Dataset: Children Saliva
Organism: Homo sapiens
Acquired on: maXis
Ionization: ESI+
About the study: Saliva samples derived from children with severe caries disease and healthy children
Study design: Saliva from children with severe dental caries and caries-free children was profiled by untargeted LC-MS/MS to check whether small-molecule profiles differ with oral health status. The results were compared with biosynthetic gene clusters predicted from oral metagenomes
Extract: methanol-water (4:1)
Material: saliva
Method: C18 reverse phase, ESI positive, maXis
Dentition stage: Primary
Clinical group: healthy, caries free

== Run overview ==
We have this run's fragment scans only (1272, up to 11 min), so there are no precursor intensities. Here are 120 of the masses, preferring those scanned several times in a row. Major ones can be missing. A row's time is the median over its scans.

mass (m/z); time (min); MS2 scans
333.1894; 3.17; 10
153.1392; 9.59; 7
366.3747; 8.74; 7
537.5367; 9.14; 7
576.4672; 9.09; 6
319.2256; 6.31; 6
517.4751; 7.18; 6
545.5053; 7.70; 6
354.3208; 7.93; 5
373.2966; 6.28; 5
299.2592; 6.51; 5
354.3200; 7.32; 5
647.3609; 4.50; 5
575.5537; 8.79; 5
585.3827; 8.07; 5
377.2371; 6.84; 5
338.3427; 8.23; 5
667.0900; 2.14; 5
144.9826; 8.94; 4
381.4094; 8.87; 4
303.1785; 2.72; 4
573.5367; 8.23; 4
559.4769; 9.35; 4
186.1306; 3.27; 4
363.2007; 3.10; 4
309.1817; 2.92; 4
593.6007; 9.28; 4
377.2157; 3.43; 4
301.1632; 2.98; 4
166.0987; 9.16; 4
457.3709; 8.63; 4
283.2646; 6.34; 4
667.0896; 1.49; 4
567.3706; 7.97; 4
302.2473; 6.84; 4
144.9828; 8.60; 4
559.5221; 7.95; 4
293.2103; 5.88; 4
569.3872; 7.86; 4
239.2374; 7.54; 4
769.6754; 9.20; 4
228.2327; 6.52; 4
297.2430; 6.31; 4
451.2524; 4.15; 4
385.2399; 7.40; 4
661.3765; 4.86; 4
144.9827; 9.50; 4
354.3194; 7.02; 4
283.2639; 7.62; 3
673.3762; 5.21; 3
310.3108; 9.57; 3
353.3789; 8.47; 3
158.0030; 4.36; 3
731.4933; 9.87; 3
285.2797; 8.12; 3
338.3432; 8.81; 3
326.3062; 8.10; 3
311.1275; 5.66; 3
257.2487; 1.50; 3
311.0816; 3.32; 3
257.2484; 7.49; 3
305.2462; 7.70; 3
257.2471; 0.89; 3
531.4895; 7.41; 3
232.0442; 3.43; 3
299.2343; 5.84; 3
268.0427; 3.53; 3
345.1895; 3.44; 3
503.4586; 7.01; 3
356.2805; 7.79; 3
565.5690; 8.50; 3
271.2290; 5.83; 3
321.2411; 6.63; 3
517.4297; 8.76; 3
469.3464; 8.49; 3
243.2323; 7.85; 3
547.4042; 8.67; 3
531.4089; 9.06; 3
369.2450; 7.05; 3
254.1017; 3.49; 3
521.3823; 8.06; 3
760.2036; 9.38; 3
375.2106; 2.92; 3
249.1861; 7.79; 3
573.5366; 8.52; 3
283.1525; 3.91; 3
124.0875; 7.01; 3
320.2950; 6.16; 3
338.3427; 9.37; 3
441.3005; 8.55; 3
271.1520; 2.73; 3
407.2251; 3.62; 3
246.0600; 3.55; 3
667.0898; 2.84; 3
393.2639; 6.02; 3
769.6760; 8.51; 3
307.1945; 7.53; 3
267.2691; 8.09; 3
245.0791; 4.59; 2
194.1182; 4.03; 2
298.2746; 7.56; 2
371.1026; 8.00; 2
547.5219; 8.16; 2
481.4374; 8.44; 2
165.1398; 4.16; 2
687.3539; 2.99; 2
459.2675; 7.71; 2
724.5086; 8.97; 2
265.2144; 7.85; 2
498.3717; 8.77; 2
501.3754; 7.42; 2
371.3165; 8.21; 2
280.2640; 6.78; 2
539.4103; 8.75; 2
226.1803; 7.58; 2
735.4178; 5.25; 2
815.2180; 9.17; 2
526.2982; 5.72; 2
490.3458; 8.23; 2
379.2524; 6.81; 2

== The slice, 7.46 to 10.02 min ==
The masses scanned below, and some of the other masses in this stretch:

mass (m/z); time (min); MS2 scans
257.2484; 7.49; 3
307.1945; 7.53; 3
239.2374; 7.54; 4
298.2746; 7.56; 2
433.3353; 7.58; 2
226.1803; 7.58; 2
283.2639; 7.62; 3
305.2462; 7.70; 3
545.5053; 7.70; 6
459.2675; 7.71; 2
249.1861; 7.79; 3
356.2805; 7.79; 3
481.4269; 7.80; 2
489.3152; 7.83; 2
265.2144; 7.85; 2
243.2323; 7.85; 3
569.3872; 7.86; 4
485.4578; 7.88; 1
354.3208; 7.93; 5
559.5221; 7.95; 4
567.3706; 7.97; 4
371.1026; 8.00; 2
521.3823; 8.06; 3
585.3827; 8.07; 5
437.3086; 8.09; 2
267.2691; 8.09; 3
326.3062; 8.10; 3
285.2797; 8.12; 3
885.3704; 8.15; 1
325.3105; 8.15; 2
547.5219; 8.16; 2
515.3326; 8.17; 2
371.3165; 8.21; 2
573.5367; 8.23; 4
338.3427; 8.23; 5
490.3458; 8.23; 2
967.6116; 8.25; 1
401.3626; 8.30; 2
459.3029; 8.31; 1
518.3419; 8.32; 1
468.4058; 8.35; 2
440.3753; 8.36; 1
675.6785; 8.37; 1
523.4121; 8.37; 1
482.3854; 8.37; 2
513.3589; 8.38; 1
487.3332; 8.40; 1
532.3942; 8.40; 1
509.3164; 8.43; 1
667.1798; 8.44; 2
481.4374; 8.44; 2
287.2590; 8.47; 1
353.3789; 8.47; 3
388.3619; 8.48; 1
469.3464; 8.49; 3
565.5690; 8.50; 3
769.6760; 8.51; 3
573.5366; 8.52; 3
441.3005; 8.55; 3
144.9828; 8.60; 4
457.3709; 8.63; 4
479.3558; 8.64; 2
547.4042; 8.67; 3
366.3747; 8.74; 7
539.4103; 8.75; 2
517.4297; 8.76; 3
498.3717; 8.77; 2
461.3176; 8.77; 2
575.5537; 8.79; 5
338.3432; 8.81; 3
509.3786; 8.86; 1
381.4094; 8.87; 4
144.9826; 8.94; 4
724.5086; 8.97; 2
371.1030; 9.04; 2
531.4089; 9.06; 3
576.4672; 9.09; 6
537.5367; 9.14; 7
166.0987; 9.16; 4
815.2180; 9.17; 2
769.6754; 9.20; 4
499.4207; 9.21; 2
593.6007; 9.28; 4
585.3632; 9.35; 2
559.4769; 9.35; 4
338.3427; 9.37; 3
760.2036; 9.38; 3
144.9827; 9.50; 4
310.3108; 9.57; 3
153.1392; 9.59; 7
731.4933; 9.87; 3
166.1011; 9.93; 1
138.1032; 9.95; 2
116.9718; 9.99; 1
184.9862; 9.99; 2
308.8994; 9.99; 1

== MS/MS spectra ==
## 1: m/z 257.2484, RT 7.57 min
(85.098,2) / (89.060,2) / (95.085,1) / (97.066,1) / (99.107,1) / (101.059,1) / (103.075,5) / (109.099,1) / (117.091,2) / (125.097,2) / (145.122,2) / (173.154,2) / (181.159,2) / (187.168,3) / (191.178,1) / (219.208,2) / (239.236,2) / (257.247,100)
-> Composition C16H33O2+; not identified further. (p = 1.00).
Peak formulas, by exact mass: m/z 95.085 C7H11+ | m/z 101.059 C5H9O2+ loss of C11H24 | m/z 103.075 C5H11O2+ loss of C11H22 | m/z 117.091 C6H13O2+ loss of C10H20 | m/z 125.097 C8H13O+ | m/z 145.122 C8H17O2+ loss of C8H16 | m/z 173.154 C10H21O2+ loss of C6H12 | m/z 187.168 C11H23O2+ loss of C5H10 | m/z 191.178 C14H23+ | m/z 239.236 C16H31O+ loss of H2O | m/z 257.247 precursor

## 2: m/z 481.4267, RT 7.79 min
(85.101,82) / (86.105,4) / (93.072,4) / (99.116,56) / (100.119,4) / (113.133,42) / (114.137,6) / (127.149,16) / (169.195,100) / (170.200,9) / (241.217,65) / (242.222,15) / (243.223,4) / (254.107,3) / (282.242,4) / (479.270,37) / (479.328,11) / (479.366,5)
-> Composition C30H57O4+; not identified further. (p = 0.94).
Peak formulas, by exact mass: m/z 85.101 C6H13+ | m/z 99.116 C7H15+ | m/z 113.133 C8H17+ | m/z 169.195 C12H25+ | m/z 241.217 C15H29O2+

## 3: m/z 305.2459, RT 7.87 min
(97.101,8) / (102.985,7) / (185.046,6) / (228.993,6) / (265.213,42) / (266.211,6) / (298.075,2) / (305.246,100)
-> Composition C18H34NaO2+; not identified further. Another ion of the same compound would help confirm this. (p = 0.92).
Peak formulas, by exact mass: m/z 97.101 C7H13+ | m/z 265.213 C15H30NaO2+ loss of C3H4 | m/z 305.246 precursor

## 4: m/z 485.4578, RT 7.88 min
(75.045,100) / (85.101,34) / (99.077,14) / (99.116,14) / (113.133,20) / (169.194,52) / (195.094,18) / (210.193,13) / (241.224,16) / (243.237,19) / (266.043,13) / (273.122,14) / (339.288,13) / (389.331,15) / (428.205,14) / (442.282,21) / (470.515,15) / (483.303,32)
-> Best ion formula, uncertain: C30H61O4+. Some main peaks are unassigned, so the spectrum may be mixed.

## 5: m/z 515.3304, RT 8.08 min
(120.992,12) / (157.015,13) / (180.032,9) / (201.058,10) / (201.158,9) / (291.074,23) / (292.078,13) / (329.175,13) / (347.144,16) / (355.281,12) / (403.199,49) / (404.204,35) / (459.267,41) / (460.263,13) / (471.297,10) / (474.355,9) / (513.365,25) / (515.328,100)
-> Best ion formula, uncertain: C31H48O4P+. A better scan would help confirm this.

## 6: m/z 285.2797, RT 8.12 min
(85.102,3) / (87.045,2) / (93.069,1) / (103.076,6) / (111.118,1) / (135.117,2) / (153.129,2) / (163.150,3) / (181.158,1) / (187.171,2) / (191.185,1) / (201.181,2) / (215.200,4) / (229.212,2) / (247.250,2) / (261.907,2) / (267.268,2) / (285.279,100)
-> Composition C18H37O2+; not identified further.

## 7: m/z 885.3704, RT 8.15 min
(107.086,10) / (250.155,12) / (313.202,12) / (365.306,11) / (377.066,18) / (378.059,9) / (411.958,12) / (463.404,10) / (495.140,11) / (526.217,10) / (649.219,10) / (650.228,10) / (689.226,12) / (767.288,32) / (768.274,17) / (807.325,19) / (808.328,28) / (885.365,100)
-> Mass differences fit C6H6 to 807.325. Small ions: 107.086 C8H11+.

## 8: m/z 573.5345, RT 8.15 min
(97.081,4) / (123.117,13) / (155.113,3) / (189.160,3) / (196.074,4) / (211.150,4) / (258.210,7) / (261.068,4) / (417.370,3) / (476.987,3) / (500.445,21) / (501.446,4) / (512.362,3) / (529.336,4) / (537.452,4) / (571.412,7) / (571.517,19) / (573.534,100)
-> Small ions: 123.117 C9H15+. Tentative formulas, best first: C37H69N2O2+ 0.28.

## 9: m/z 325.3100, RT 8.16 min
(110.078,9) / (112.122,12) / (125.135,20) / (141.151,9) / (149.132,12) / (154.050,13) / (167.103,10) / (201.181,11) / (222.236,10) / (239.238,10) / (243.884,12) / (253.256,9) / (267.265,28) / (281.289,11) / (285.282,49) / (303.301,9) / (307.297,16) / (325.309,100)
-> Best ion formula, uncertain: C21H41O2+. Some main peaks are unassigned, so the spectrum may be mixed.

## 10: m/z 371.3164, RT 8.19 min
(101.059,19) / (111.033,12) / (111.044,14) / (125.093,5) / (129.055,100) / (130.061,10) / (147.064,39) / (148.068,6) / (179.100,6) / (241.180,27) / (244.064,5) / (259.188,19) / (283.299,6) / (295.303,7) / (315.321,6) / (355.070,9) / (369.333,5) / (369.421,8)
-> Composition C22H43O4+; not identified further. A better scan would help confirm this. (p = 0.97).
Peak formulas, by exact mass: m/z 101.059 C5H9O2+ | m/z 111.044 C6H7O2+ | m/z 129.055 C6H9O3+ | m/z 241.180 C14H25O3+ loss of C8H18O | m/z 283.299 C19H39O+ loss of C3H4O3

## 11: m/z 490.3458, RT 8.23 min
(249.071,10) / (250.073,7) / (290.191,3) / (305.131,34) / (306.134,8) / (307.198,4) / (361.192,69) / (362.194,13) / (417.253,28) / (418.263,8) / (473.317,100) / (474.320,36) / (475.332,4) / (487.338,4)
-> Best ion formula, uncertain: C31H44N3O2+. A better scan would help confirm this. (p = 0.79).
Peak formulas, by exact mass: m/z 361.192 C23H25N2O2+ loss of C8H19N | m/z 417.253 C27H33N2O2+ loss of C4H11N | m/z 473.317 C31H41N2O2+ loss of NH3

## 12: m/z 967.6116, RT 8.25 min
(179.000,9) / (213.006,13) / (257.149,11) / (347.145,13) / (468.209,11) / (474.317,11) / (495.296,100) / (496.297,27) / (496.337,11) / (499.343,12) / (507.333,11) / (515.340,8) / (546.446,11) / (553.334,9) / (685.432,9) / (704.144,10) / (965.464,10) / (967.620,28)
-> Ion C58H90NaO6P2+, likely [2M+Na]+ of C29H45O3P; structure open. Another ion of the same compound would help confirm this. (p = 0.71).
Peak formulas, by exact mass: m/z 179.000 C3H10NaO3P2+ | m/z 967.620 precursor

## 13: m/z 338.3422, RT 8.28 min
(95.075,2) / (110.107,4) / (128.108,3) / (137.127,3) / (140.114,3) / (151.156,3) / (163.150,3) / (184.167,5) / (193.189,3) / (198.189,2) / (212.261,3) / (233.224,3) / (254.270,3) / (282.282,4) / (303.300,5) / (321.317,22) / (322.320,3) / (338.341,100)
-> Composition C22H44NO+; not identified further.

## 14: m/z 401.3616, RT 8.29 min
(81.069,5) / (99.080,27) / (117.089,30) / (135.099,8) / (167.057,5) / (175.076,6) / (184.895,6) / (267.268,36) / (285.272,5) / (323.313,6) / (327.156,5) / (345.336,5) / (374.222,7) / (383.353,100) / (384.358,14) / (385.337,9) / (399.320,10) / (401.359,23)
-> Ion C24H49O4+, likely [M+H]+ of C24H48O4; structure open. (p = 0.77).
Peak formulas, by exact mass: m/z 81.069 C6H9+ | m/z 99.080 C6H11O+ | m/z 267.268 C18H35O+ loss of C6H14O3 | m/z 345.336 C21H45O3+ loss of C3H4O | m/z 383.353 C24H47O3+ loss of H2O | m/z 401.359 precursor
Candidates for C24H48O4 [M+H]+, with the chance of each: 1,2-dihydroxyhexyl octadecanoate, CCCCCCCCCCCCCCCCCC(=O)OC(O)C(O)CCCC: 10% | (2-hydroxy-3-propoxypropyl) octadecanoate, CCCCCCCCCCCCCCCCCC(=O)OCC(O)COCCC: 8% | [(2S,3R)-2,3-dihydroxyhexyl] octadecanoate, CCCCCCCCCCCCCCCCCC(=O)OCC(O)C(O)CCC: 7% | not listed: 75%

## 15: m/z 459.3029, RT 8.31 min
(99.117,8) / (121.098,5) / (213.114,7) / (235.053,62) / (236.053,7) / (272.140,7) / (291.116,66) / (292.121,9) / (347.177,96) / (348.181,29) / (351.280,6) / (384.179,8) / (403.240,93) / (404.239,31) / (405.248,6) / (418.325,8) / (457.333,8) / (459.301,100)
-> Best ion formula, uncertain: C30H39N2O2+. May be an in-source fragment. (p = 0.59).
Peak formulas, by exact mass: m/z 99.117 C7H15+ | m/z 347.177 C22H23N2O2+ loss of C8H16 | m/z 351.280 C24H35N2+ loss of C6H4O2 | m/z 403.240 C26H31N2O2+ loss of C4H8 | m/z 459.301 precursor

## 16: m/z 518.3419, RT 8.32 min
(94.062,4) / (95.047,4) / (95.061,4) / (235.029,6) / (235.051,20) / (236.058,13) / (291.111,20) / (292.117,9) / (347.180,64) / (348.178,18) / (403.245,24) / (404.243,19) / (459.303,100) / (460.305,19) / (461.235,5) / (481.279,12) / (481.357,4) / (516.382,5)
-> Best ion formula, uncertain: C30H49NO4P+.

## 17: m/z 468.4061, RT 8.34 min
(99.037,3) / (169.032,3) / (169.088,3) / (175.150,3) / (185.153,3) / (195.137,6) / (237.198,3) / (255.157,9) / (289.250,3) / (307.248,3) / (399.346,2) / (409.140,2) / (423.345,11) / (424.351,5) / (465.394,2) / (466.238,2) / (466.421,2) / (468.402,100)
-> Best ion formula, uncertain: C28H54NO4+. A better scan would help confirm this.

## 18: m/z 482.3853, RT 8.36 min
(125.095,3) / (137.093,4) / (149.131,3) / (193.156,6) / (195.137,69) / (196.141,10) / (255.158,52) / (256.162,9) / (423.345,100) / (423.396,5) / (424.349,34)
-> Best ion formula, uncertain: C28H52NO5+. (p = 0.77).
Peak formulas, by exact mass: m/z 195.137 C12H19O2+ | m/z 255.158 C14H23O4+ | m/z 423.345 C26H47O4+ loss of C2H5NO

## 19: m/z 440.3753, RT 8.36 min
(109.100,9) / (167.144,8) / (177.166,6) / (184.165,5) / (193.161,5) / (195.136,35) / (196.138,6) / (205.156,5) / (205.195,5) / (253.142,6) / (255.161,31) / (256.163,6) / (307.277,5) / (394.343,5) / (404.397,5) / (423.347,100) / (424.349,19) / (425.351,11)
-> Best ion formula, uncertain: C26H50NO4+. A better scan would help confirm this. (p = 0.70).
Peak formulas, by exact mass: m/z 205.195 C15H25+ | m/z 423.347 C26H47O4+ loss of NH3

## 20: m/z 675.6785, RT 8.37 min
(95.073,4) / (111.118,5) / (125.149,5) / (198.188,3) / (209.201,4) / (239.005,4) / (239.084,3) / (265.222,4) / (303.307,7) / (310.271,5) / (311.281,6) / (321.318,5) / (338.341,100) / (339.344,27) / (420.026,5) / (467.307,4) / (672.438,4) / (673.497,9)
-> Tentatively the lipid FA 22:1 amide (C22H43NO, [2M+H]+). Another ion of the same compound would help confirm this. (p = 0.62).
Peak formulas, by exact mass: m/z 338.341 C22H44NO+

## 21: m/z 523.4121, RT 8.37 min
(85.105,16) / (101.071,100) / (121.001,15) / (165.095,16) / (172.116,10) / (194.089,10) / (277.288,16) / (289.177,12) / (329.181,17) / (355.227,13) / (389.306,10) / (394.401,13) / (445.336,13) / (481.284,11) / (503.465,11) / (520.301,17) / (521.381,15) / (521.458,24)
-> Best ion formula, uncertain: C30H55N2O5+. Another ion of the same compound would help confirm this. (p = 0.74).
Peak formulas, by exact mass: m/z 101.071 C4H9N2O+ | m/z 277.288 C20H37+ | m/z 289.177 C13H25N2O5+ | m/z 389.306 C25H41O3+ loss of C5H14N2O2 | m/z 394.401 C26H52NO+ loss of C4H3NO4

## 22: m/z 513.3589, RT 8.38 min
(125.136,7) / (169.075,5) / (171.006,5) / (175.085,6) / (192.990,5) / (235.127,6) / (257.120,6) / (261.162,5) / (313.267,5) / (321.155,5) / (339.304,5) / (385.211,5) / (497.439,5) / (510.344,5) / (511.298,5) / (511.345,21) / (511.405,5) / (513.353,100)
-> Best ion formula, uncertain: C32H49O5+. A better scan would help confirm this.

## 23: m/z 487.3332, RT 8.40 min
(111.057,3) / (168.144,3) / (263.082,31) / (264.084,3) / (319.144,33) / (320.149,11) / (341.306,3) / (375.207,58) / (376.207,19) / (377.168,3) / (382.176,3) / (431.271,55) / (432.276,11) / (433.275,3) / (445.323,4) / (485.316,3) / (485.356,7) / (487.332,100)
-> Ion C30H48O3P+, likely [M+H]+ of C30H47O3P; structure open. (p = 0.92).
Peak formulas, by exact mass: m/z 263.082 C14H16O3P+ | m/z 319.144 C18H24O3P+ loss of C12H24 | m/z 375.207 C22H32O3P+ loss of C8H16 | m/z 431.271 C26H40O3P+ loss of C4H8 | m/z 487.332 precursor
Candidates for C30H47O3P [M+H]+, with the chance of each: CCP(=O)(Oc1ccc(C(C)(C)C)cc1C(C)(C)C)Oc1ccc(C(C)(C)C)cc1C(C)(C)C (in silico): 8% | bis(2,4-ditert-butyl-6-methylphenyl) hydrogen phosphite, Cc1cc(C(C)(C)C)cc(C(C)(C)C)c1OP(O)Oc1c(C)cc(C(C)(C)C)cc1C(C)(C)C: 6% | bis(2,4-ditert-butylphenyl) ethyl phosphite, CCOP(Oc1ccc(C(C)(C)C)cc1C(C)(C)C)Oc1ccc(C(C)(C)C)cc1C(C)(C)C: 4% | bis(2,6-ditert-butyl-4-methylphenyl) hydrogen phosphite, Cc1cc(C(C)(C)C)c(OP(O)Oc2c(C(C)(C)C)cc(C)cc2C(C)(C)C)c(C(C)(C)C)c1: 4% | not listed: 78%

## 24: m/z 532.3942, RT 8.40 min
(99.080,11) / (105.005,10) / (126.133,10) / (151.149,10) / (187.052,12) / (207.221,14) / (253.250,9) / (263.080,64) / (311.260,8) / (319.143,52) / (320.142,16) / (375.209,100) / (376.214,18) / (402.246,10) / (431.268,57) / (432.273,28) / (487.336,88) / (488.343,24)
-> Composition C32H55NO3P+; not identified further. (p = 0.98). Class: Benzene and substituted derivatives.
Peak formulas, by exact mass: m/z 151.149 C11H19+ | m/z 187.052 C8H12O3P+ | m/z 319.143 C18H24O3P+ | m/z 320.142 C17H23NO3P+ | m/z 375.209 C22H32O3P+ loss of C10H23N | m/z 431.268 C26H40O3P+ loss of C6H15N | m/z 487.336 C30H48O3P+ loss of C2H7N | m/z 488.343 C30H49O3P+•

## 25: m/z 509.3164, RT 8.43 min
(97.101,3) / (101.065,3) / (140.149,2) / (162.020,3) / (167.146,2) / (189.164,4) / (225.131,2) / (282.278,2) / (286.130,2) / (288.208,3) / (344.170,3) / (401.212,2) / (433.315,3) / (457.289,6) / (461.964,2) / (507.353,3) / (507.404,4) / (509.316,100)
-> Elutes with scan 23, and together they fit one molecule, C30H47O3P, as [M+H]+ there and [M+Na]+ here. So this ion is probably C30H47NaO3P+.

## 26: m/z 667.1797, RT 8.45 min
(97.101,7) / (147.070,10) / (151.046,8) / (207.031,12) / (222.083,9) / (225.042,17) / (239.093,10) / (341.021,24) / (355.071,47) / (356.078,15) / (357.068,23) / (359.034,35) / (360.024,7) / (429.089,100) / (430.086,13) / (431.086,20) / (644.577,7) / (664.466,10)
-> Likely siloxane background ion. (p = 0.95)

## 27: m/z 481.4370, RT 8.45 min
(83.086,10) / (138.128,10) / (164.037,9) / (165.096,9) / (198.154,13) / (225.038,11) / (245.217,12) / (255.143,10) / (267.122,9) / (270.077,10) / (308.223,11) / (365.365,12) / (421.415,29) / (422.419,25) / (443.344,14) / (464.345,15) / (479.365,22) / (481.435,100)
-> Mass differences fit C2H4O2 to 421.415. Small ions: 138.128 C9H16N+, 83.086 C6H11+.

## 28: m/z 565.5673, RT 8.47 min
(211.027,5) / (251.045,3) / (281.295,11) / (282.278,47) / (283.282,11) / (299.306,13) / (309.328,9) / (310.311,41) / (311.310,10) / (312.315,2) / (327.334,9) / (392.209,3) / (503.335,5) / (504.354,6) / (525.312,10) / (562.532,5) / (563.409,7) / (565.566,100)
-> Likely N-[2-(hexadecanoylamino)ethyl]octadecanamide, CCCCCCCCCCCCCCCCCC(=O)NCCNC(=O)CCCCCCCCCCCCCCC or a close isomer (C36H72N2O2, [M+H]+). (p = 0.74). Class: Fatty Acyls. A better scan would help confirm this.
Peak formulas, by exact mass: m/z 281.295 C18H37N2+ | m/z 282.278 C18H36NO+ | m/z 299.306 C18H39N2O+ | m/z 309.328 C20H41N2+ | m/z 310.311 C20H40NO+ | m/z 565.566 precursor

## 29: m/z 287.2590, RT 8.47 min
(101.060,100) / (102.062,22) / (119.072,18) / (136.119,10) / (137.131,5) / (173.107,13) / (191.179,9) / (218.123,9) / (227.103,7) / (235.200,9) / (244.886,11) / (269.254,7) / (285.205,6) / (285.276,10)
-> Best ion formula, uncertain: C17H35O3+. (p = 0.81).
Peak formulas, by exact mass: m/z 101.060 C5H9O2+ loss of C12H26O | m/z 191.179 C14H23+

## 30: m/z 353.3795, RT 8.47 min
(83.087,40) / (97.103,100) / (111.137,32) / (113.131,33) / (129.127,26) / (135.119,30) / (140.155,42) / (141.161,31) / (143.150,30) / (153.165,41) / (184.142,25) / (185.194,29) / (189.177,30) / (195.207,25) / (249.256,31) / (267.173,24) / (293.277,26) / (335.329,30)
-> Best ion formula, uncertain: C24H49O+. A better scan would help confirm this. Some main peaks are unassigned, so the spectrum may be mixed.

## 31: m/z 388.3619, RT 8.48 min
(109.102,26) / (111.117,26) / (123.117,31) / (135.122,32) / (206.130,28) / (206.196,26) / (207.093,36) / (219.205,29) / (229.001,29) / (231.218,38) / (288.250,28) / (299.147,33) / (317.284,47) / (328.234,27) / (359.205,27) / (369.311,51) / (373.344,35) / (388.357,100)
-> Small ions: 123.117 C9H15+, 111.117 C8H15+, 109.102 C8H13+.

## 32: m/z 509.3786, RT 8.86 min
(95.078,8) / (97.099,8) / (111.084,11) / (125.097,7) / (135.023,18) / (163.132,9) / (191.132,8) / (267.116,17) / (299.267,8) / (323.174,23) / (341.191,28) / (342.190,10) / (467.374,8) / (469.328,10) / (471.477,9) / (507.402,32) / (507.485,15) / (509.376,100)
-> Small ions: 163.132 C8H19O3+.

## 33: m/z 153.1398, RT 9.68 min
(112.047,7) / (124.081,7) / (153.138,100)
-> Best ion formula, uncertain: C9H17N2+. A better scan would help confirm this.

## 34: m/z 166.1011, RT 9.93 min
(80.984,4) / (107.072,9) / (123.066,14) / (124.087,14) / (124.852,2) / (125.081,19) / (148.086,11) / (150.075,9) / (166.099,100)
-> Unknown.

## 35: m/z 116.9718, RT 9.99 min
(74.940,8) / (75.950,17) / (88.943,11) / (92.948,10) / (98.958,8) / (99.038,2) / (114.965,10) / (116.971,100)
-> Best ion formula, uncertain: C2H3ClNaO2+.

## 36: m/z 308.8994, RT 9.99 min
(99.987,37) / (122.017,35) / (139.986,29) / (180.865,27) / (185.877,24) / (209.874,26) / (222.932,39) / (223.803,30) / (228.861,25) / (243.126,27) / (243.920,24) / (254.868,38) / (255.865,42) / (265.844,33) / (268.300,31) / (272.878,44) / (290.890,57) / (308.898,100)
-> Mass differences fit 2 H2O to 272.878, 3 H2O to 254.868.

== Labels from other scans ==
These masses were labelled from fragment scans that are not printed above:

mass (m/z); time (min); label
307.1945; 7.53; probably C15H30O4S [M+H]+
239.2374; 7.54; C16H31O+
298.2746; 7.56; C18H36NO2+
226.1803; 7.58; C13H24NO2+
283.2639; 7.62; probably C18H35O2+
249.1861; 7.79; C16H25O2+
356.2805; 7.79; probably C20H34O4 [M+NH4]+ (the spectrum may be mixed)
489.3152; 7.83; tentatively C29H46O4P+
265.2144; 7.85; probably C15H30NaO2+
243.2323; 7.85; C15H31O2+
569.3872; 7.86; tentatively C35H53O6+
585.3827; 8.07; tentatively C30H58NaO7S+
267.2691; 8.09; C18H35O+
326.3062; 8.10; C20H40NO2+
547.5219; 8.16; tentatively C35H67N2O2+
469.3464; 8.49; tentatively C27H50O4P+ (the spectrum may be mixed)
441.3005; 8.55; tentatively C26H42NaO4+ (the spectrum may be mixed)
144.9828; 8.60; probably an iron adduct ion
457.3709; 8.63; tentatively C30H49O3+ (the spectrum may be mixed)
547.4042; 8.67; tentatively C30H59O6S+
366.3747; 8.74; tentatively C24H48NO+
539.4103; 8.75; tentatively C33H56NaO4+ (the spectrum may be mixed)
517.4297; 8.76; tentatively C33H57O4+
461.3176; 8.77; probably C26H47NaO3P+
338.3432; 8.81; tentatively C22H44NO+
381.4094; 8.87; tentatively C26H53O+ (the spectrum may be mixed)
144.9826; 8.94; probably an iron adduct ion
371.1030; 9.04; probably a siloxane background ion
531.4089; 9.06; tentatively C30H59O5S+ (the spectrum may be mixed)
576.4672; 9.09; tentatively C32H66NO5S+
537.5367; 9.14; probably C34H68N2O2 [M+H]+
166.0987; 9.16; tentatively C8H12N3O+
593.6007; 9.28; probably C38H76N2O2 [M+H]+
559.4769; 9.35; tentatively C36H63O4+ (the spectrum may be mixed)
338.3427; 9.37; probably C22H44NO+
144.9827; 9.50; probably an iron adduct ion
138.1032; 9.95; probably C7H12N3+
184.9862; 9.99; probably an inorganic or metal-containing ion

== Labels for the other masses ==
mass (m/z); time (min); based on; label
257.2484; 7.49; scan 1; C16H33O2+
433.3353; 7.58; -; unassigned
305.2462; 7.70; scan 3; probably C18H34NaO2+
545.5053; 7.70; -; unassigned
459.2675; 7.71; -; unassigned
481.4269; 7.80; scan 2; C30H57O4+
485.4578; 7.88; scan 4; tentatively C30H61O4+ (the spectrum may be mixed)
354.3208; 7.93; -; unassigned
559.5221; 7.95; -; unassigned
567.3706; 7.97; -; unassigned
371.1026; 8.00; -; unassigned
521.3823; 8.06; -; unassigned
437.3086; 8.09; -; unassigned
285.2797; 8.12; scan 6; probably C18H37O2+
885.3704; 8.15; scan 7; unassigned
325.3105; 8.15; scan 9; tentatively C21H41O2+ (the spectrum may be mixed)
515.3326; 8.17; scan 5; tentatively C31H48O4P+
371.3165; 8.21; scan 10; probably C22H43O4+
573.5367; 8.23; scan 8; unassigned
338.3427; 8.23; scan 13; probably C22H44NO+
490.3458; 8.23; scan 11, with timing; tentatively C31H44N3O2+, though it may just be [M+NH4]+ of the molecule that gives 967.6116 (C29H45O3P)
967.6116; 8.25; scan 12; probably C29H45O3P [2M+Na]+
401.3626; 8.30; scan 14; probably C24H48O4 [M+H]+
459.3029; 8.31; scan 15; tentatively C30H39N2O2+
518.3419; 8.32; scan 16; tentatively C30H49NO4P+
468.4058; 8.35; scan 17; tentatively C28H54NO4+
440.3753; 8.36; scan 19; tentatively C26H50NO4+
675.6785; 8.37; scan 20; tentatively FA 22:1 amide, C22H43NO [2M+H]+, usually a lab contaminant
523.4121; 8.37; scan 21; tentatively C30H55N2O5+
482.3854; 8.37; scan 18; tentatively C28H52NO5+
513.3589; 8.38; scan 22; tentatively C32H49O5+
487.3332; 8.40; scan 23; probably C30H47O3P [M+H]+
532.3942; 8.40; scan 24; C32H55NO3P+
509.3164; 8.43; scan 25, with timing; probably [M+Na]+ of the molecule that gives 487.3332 (C30H47O3P)
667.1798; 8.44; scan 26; probably a siloxane background ion
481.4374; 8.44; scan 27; unassigned
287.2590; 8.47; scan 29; tentatively C17H35O3+
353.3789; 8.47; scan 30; tentatively C24H49O+ (the spectrum may be mixed)
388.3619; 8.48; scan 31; unassigned
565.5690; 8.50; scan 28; likely N-[2-(hexadecanoylamino)ethyl]octadecanamide or an isomer, C36H72N2O2 [M+H]+, usually a lab contaminant
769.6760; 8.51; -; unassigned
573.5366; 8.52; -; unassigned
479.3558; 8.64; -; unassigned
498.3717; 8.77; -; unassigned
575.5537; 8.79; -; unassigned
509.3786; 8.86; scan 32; unassigned
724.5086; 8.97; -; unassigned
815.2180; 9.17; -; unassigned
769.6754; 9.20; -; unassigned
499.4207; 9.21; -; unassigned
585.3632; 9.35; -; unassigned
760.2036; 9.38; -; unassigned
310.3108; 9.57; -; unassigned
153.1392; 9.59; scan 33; tentatively C9H17N2+
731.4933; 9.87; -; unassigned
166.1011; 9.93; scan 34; unassigned
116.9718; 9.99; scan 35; tentatively C2H3ClNaO2+
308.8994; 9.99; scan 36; unassigned

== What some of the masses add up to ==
- At 8.40 min, 2 masses probably come from one molecule, C30H47O3P: 487.3332 [M+H]+ and 509.3164 [M+Na]+.